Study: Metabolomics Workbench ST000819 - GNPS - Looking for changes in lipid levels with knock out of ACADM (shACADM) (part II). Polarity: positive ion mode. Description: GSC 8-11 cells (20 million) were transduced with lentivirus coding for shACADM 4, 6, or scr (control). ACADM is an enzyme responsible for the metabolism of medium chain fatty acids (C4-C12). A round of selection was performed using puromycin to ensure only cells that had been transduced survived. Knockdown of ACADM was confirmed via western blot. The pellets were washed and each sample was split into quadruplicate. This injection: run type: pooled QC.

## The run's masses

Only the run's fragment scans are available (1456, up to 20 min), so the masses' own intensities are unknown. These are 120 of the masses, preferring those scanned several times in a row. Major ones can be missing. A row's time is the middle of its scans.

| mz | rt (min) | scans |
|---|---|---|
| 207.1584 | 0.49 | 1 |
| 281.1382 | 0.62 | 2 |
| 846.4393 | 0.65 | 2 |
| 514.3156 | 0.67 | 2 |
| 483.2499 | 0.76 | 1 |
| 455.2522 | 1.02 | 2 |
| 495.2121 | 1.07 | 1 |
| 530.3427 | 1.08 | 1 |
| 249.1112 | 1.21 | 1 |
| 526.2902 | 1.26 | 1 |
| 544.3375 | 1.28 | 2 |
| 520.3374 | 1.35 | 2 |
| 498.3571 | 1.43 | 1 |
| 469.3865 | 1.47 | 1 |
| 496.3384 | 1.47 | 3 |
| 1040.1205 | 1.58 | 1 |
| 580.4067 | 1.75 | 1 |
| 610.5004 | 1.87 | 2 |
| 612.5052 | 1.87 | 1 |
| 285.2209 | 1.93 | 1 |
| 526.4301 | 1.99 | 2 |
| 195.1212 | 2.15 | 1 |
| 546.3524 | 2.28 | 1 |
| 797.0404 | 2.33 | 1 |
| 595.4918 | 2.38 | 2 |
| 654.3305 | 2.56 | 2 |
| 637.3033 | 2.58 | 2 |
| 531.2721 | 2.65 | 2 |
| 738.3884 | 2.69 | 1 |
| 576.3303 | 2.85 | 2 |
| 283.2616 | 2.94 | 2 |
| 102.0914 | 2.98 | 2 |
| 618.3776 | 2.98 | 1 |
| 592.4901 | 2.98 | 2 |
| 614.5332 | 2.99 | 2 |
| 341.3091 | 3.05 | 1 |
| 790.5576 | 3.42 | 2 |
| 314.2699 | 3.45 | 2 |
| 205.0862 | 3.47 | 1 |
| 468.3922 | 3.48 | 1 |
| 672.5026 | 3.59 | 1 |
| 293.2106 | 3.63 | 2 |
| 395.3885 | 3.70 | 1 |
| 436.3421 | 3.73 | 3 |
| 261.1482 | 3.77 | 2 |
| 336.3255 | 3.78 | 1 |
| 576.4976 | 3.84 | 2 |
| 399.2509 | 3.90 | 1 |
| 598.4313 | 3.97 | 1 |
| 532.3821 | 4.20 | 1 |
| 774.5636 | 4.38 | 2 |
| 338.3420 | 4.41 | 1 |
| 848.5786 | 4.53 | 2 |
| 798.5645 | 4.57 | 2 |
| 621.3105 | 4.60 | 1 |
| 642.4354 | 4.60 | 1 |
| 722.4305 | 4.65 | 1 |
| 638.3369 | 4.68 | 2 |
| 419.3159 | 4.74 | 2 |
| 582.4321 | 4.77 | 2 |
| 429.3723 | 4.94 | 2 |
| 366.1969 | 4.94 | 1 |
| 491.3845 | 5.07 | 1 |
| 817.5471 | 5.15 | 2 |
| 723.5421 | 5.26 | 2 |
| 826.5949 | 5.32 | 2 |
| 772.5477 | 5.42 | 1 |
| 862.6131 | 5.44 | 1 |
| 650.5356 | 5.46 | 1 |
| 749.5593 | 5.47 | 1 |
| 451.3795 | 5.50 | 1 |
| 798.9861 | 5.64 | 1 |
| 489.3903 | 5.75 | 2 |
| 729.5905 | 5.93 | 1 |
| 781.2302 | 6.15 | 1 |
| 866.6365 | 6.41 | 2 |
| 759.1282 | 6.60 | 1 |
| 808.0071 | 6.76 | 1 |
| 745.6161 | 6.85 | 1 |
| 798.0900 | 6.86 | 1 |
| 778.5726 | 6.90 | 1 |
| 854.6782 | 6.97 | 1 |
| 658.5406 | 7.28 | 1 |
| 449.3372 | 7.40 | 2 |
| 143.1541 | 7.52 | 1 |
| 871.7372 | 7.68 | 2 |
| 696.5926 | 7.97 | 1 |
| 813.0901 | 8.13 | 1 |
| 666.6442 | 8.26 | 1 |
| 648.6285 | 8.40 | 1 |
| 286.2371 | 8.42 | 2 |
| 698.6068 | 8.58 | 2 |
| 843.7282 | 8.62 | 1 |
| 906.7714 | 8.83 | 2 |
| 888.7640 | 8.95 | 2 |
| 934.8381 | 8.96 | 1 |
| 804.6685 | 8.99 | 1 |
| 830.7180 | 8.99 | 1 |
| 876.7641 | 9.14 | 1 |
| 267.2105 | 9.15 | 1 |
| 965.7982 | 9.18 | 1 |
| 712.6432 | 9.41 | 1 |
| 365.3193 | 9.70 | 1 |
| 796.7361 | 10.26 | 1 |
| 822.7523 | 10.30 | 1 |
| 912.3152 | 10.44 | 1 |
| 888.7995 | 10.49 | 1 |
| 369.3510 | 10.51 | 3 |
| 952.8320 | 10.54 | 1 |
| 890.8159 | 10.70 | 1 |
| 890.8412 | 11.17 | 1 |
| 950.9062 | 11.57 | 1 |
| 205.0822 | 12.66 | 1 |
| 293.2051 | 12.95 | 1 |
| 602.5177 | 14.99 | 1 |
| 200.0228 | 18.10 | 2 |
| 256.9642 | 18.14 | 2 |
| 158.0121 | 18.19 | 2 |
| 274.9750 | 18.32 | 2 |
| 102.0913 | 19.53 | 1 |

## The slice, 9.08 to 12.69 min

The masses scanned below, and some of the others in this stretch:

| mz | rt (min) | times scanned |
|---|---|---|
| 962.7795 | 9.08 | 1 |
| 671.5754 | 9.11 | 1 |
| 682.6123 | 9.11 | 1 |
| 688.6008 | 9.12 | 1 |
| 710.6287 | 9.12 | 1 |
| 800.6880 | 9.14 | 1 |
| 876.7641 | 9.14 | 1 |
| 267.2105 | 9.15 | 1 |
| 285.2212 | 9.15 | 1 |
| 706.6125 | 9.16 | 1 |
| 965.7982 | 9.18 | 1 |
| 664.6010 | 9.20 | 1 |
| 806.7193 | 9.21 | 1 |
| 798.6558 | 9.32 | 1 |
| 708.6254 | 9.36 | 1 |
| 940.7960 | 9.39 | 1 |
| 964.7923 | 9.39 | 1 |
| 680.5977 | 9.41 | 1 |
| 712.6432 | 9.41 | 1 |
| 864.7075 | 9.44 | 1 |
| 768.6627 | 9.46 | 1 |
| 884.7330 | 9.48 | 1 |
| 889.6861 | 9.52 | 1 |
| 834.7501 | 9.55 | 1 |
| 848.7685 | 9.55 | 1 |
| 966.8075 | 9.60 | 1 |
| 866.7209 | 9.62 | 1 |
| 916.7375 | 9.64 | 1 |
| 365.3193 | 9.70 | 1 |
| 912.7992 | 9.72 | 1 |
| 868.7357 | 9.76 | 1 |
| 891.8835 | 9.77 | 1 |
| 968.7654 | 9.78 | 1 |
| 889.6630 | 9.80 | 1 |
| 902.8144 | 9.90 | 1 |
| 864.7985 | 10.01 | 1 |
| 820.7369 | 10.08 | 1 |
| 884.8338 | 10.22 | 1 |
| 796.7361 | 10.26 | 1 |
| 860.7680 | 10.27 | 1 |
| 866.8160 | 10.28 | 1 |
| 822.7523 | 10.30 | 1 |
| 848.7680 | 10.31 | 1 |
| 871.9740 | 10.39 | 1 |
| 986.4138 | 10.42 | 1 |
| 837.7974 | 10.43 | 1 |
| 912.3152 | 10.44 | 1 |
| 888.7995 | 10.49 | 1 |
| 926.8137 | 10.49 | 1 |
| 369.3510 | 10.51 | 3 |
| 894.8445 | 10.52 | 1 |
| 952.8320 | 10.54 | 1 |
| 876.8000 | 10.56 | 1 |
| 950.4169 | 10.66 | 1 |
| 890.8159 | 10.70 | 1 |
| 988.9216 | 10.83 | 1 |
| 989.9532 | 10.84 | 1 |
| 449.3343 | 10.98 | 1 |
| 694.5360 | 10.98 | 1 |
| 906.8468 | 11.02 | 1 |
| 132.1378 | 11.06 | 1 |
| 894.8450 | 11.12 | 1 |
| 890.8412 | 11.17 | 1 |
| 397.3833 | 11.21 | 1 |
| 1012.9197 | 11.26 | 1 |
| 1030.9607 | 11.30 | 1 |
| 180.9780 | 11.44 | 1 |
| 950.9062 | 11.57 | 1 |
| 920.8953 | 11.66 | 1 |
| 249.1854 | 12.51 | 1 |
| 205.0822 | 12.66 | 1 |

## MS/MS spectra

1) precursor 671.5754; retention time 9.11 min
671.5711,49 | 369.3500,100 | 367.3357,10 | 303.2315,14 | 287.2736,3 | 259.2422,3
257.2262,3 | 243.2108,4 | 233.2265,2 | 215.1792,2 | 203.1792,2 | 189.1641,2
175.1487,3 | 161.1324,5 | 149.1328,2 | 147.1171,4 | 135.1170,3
Probably CE 20:5, C47H74O2, as [M+H]+.
Peaks: m/z 147.1171 C11H15+; m/z 161.1324 C12H17+; m/z 243.2108 C18H27+; m/z 303.2315 C20H31O2+; m/z 367.3357 C27H43+; m/z 369.3500 C27H45+; m/z 671.5711 C47H75O2+ precursor

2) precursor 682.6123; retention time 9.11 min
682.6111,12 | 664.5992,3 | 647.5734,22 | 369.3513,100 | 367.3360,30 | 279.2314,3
[M+NH4]+ of CE 18:2;O, C45H76O3.
Peaks: m/z 367.3360 C27H43+; m/z 369.3513 C27H45+; m/z 647.5734 C45H75O2+ (H2O + NH3 lost); m/z 682.6111 C45H80NO3+ precursor

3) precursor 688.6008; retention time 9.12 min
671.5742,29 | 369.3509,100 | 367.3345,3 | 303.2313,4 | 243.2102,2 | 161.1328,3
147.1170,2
Comes out with scan 1, and together they fit one molecule, C47H74O2, as [M+H]+ there and [M+NH4]+ here. cholesteryl ester; CE 20:5; C47H74O2; [M+NH4]+.
Peaks: m/z 369.3509 C27H45+; m/z 671.5742 C47H75O2+ (NH3 lost)

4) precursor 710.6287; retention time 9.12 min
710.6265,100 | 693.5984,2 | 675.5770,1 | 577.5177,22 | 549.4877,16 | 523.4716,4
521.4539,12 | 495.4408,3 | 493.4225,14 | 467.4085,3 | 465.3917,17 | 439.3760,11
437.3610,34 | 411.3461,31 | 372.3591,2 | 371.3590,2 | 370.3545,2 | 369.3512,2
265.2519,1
[M+NH4]+ of TG 40:1, C43H80O6 (rule-based lipid annotation).
Peaks: m/z 369.3512 C27H45+; m/z 411.3461 C25H47O4+; m/z 437.3610 C27H49O4+; m/z 439.3760 C27H51O4+; m/z 465.3917 C29H53O4+; m/z 467.4085 C29H55O4+; m/z 495.4408 C31H59O4+; m/z 521.4539 C33H61O4+ (C10H23NO2 lost); m/z 523.4716 C33H63O4+ (C10H21NO2 lost); m/z 549.4877 C35H65O4+ (C8H19NO2 lost); m/z 577.5177 C37H69O4+ (C6H15NO2 lost); m/z 710.6265 C43H84NO6+ precursor

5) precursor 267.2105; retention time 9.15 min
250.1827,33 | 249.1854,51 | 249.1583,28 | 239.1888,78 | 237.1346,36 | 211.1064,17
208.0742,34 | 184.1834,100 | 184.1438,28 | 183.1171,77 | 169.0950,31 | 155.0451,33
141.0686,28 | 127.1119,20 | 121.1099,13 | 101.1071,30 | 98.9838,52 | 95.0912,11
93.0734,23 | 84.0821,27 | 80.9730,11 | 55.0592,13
Not annotated.

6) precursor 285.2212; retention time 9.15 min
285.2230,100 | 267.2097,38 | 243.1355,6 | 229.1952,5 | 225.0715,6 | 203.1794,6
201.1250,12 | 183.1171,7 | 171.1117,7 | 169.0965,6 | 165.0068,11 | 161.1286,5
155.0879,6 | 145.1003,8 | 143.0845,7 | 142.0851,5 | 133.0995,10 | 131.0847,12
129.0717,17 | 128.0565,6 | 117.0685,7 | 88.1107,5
Tentative composition C20H29O+.

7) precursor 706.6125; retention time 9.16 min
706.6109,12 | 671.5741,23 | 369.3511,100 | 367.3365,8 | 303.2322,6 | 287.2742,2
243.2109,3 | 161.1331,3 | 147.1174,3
[M+NH4]+ of CE 20:4;O, C47H76O3.
Peaks: m/z 303.2322 C20H31O2+; m/z 367.3365 C27H43+; m/z 369.3511 C27H45+; m/z 671.5741 C47H75O2+ (H2O + NH3 lost); m/z 706.6109 C47H80NO3+ precursor

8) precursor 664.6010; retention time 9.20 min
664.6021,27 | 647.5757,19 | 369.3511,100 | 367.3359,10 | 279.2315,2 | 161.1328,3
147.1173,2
Lipid: CE 18:3 (C45H74O2, [M+NH4]+).
Peaks: m/z 367.3359 C27H43+; m/z 369.3511 C27H45+; m/z 647.5757 C45H75O2+ (NH3 lost); m/z 664.6021 C45H78NO2+ precursor

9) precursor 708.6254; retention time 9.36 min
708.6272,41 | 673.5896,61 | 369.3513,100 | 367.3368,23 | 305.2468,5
C47H82NO3+; most likely C47H78O3 as [M+NH4]+. No structure assigned.
Peaks: m/z 305.2468 C20H33O2+; m/z 367.3368 C27H43+; m/z 369.3513 C27H45+; m/z 673.5896 C47H77O2+ (H2O + NH3 lost); m/z 708.6272 C47H82NO3+ precursor

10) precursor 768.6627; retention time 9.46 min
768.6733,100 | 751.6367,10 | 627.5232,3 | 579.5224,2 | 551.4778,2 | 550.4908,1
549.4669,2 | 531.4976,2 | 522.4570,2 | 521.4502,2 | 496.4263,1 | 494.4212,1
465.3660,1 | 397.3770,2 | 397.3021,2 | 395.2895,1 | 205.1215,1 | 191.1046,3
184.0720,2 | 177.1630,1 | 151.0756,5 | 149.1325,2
Mass differences fit NH3 to 751.6367. Fragments with one fitting formula: 149.1325 C11H17+.

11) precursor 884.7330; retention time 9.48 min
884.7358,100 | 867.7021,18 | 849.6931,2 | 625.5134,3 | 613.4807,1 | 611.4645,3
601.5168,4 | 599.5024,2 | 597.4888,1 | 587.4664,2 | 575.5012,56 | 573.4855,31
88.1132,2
Tentative composition C55H98NO7+.
Peaks: m/z 573.4855 C37H65O4+; m/z 575.5012 C37H67O4+; m/z 601.5168 C39H69O4+; m/z 611.4645 C39H63O5+; m/z 884.7358 C55H98NO7+ precursor

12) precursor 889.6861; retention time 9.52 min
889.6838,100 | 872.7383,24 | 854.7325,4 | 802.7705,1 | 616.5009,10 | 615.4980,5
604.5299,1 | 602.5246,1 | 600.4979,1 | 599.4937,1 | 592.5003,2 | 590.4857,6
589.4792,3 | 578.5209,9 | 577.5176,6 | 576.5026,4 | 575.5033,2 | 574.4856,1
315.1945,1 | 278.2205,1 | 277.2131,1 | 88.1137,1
Composition C55H94NaO7+; not identified further. This ion alone may not settle the call.

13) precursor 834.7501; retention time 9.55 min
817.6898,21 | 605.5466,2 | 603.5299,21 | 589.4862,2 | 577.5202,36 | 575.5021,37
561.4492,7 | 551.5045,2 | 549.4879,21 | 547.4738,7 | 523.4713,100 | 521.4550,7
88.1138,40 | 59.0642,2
Tentative composition C52H100NO6+.
Peaks: m/z 521.4550 C33H61O4+; m/z 523.4713 C33H63O4+; m/z 547.4738 C35H63O4+; m/z 549.4879 C35H65O4+; m/z 575.5021 C37H67O4+; m/z 577.5202 C37H69O4+

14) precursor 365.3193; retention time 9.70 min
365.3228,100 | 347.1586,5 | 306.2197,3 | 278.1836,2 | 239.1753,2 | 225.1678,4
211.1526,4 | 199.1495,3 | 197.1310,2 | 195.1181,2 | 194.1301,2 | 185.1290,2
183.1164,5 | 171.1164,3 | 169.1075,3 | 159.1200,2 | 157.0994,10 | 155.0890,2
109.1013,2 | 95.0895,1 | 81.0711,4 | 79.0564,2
Tentative composition C27H41+.

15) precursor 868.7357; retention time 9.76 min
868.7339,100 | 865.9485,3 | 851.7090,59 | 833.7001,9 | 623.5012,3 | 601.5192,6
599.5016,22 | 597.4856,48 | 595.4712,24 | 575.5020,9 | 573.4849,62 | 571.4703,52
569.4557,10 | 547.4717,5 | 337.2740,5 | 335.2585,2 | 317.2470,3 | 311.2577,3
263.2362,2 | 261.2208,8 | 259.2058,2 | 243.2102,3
triacylglycerol; TG 52:6; C55H94O6; [M+NH4]+. Only the total of carbons and double bonds is known.
Peaks: m/z 243.2102 C18H27+; m/z 261.2208 C18H29O+; m/z 311.2577 C19H35O3+; m/z 317.2470 C21H33O2+; m/z 337.2740 C21H37O3+; m/z 547.4717 C35H63O4+; m/z 569.4557 C37H61O4+; m/z 571.4703 C37H63O4+; m/z 573.4849 C37H65O4+; m/z 575.5020 C37H67O4+; m/z 595.4712 C39H63O4+; m/z 597.4856 C39H65O4+; m/z 599.5016 C39H67O4+; m/z 601.5192 C39H69O4+; m/z 623.5012 C41H67O4+; m/z 833.7001 C55H93O5+ (H2O + NH3 lost); m/z 851.7090 C55H95O6+ (NH3 lost); m/z 868.7339 C55H98NO6+ precursor

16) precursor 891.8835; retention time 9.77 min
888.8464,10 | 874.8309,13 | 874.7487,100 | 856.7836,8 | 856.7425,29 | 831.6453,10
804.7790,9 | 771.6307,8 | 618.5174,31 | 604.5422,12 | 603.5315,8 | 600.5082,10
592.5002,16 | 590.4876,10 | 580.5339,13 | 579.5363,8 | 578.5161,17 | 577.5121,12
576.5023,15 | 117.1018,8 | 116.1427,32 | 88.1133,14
Fragments with one fitting formula: 117.1018 C5H13N2O+, 116.1427 C7H18N+.

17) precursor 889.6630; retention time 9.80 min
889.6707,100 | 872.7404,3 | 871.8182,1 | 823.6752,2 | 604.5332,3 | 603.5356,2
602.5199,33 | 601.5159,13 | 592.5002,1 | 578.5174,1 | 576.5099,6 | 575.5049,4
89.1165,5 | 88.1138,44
Appears at about the same time as scan 15, and the two masses fit one molecule, C55H94O6, as [M+NH4]+ there and [M+K]+ here. The ion is then C55H94KO6+.

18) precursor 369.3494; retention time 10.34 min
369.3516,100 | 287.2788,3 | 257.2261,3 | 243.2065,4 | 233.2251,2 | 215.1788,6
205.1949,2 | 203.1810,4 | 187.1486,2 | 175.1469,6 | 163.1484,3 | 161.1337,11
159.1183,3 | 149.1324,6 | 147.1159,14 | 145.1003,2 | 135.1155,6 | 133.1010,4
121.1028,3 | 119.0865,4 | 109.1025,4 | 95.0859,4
Composition C27H45+; not identified further.

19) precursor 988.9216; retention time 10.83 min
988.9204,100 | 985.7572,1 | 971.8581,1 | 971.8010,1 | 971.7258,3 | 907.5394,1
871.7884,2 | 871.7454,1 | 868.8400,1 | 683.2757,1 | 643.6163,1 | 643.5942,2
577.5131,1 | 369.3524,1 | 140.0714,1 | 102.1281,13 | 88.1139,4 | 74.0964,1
Fragments with one fitting formula: 140.0714 C7H10NO2+, 102.1281 C6H16N+, 74.0964 C4H12N+.

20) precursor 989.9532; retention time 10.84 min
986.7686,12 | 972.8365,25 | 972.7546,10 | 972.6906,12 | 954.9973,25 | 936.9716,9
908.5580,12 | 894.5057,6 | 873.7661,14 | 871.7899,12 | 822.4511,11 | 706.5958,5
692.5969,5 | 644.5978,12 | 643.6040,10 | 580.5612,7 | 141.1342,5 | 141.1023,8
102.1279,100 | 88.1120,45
Fragments with one fitting formula: 102.1279 C6H16N+, 88.1120 C5H14N+.

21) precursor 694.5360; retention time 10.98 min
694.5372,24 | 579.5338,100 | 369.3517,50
Tentative composition C37H77NO8P+. This ion alone may not settle the call.

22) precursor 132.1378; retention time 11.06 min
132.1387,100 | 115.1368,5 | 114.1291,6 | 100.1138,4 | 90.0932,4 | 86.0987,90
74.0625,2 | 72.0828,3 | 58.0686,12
Composition C7H18NO+; not identified further. A better scan would help confirm this. Some main peaks are unassigned, so the spectrum may be mixed.

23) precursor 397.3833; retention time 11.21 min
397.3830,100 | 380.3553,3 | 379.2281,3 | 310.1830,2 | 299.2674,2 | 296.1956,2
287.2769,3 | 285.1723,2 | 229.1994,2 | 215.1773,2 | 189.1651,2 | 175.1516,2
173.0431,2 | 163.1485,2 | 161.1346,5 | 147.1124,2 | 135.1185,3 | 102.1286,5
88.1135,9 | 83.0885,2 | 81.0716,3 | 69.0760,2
Fragments with one fitting formula: 163.1485 C12H19+, 147.1124 C6H15N2O2+, 102.1286 C6H16N+.

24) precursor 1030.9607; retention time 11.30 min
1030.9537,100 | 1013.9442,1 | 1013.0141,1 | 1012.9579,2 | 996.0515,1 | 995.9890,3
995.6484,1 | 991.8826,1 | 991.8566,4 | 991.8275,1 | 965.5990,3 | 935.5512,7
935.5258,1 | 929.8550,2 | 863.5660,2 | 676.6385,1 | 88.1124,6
Mass differences fit H2O to 1012.9579. Fragments with one fitting formula: 88.1124 C5H14N+.

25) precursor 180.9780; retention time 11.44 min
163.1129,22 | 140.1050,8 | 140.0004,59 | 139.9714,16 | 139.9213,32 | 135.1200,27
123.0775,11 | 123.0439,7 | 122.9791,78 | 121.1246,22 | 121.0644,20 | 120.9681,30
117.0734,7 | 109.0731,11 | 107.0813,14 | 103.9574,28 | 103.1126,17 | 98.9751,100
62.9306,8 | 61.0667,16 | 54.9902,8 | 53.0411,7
No confident match or formula.

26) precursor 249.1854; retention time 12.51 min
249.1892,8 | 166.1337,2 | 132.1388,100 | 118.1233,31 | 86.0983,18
Not annotated.

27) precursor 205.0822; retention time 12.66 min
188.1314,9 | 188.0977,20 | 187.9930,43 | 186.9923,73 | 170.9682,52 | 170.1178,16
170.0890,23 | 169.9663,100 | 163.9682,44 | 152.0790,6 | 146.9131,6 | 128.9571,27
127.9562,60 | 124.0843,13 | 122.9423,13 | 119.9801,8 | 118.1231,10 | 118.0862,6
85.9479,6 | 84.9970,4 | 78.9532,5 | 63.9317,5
Fragments with one fitting formula: 118.0862 C5H12NO2+.

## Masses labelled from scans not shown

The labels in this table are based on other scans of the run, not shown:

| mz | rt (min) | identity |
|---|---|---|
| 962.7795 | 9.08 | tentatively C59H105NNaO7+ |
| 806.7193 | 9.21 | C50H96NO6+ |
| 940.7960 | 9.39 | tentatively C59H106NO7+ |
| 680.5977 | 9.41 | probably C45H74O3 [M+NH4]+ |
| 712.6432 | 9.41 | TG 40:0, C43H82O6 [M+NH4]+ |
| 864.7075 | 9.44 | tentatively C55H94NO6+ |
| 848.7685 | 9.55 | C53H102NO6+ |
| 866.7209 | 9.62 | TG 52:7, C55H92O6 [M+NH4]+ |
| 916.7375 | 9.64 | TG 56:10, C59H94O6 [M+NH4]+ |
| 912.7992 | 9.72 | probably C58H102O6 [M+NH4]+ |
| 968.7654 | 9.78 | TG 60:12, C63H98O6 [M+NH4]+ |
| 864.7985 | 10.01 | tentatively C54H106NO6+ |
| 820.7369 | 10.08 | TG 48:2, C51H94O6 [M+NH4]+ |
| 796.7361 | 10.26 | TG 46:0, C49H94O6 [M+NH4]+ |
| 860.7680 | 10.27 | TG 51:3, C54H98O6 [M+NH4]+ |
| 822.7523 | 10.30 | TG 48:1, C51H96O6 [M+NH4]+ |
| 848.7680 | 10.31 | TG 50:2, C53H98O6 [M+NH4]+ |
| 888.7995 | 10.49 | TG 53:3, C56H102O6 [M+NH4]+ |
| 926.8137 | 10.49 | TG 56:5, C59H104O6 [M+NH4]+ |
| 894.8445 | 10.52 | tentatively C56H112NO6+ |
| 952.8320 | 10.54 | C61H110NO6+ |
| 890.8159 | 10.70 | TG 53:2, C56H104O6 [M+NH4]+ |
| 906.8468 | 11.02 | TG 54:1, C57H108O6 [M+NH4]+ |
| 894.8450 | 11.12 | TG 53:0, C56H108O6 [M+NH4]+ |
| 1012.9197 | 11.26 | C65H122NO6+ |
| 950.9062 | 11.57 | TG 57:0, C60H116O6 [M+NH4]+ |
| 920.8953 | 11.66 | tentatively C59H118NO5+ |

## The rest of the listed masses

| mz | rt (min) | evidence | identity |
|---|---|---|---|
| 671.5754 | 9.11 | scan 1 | likely CE 20:5, C47H74O2 [M+H]+ |
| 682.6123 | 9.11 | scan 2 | CE 18:2;O, C45H76O3 [M+NH4]+ |
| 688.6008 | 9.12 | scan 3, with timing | probably [M+NH4]+ of the molecule that gives 671.5754 (likely CE 20:5) |
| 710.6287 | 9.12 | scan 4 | TG 40:1, C43H80O6 [M+NH4]+ |
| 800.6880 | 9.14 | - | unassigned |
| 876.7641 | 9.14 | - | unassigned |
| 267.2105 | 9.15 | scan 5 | unassigned |
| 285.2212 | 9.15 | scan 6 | tentatively C20H29O+ |
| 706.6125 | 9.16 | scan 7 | CE 20:4;O, C47H76O3 [M+NH4]+ |
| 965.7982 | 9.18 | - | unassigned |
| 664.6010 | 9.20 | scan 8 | CE 18:3, C45H74O2 [M+NH4]+ |
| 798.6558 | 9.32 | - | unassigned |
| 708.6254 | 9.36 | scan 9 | probably C47H78O3 [M+NH4]+ |
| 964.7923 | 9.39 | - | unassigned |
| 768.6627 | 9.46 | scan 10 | unassigned |
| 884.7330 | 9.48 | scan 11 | tentatively C55H98NO7+ |
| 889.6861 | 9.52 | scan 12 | probably C55H94NaO7+ |
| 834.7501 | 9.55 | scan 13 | tentatively C52H100NO6+ |
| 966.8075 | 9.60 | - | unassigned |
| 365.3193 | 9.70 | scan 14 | tentatively C27H41+ |
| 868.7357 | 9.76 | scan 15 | TG 52:6, C55H94O6 [M+NH4]+ |
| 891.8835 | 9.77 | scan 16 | unassigned |
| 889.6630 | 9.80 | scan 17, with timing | probably [M+K]+ of the molecule that gives 868.7357 (TG 52:6) |
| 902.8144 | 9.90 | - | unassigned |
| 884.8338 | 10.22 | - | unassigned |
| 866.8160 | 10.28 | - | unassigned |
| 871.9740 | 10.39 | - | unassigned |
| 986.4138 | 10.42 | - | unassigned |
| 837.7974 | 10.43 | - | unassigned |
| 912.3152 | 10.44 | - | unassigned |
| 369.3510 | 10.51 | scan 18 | probably C27H45+ |
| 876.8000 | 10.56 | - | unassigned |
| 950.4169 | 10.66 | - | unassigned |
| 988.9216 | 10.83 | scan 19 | unassigned |
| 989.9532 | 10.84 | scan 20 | unassigned |
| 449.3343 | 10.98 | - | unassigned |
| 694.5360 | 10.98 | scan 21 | tentatively C37H77NO8P+ |
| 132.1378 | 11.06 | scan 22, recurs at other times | probably C7H18NO+ (the spectrum may be mixed) (perhaps background, or a peak's tail) |
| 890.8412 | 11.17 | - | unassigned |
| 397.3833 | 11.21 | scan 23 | unassigned |
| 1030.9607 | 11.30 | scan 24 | unassigned |
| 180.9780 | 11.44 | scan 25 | unassigned |
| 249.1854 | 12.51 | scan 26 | unassigned |
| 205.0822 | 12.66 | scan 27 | unassigned |

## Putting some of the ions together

- At 9.11 min, 2 masses probably come from one molecule, likely CE 20:5 (C47H74O2): 671.5754 [M+H]+ and 688.6008 [M+NH4]+.
- At 9.76 min, 2 masses probably come from one molecule, TG 52:6 (C55H94O6): 868.7357 [M+NH4]+ and 889.6630 [M+K]+.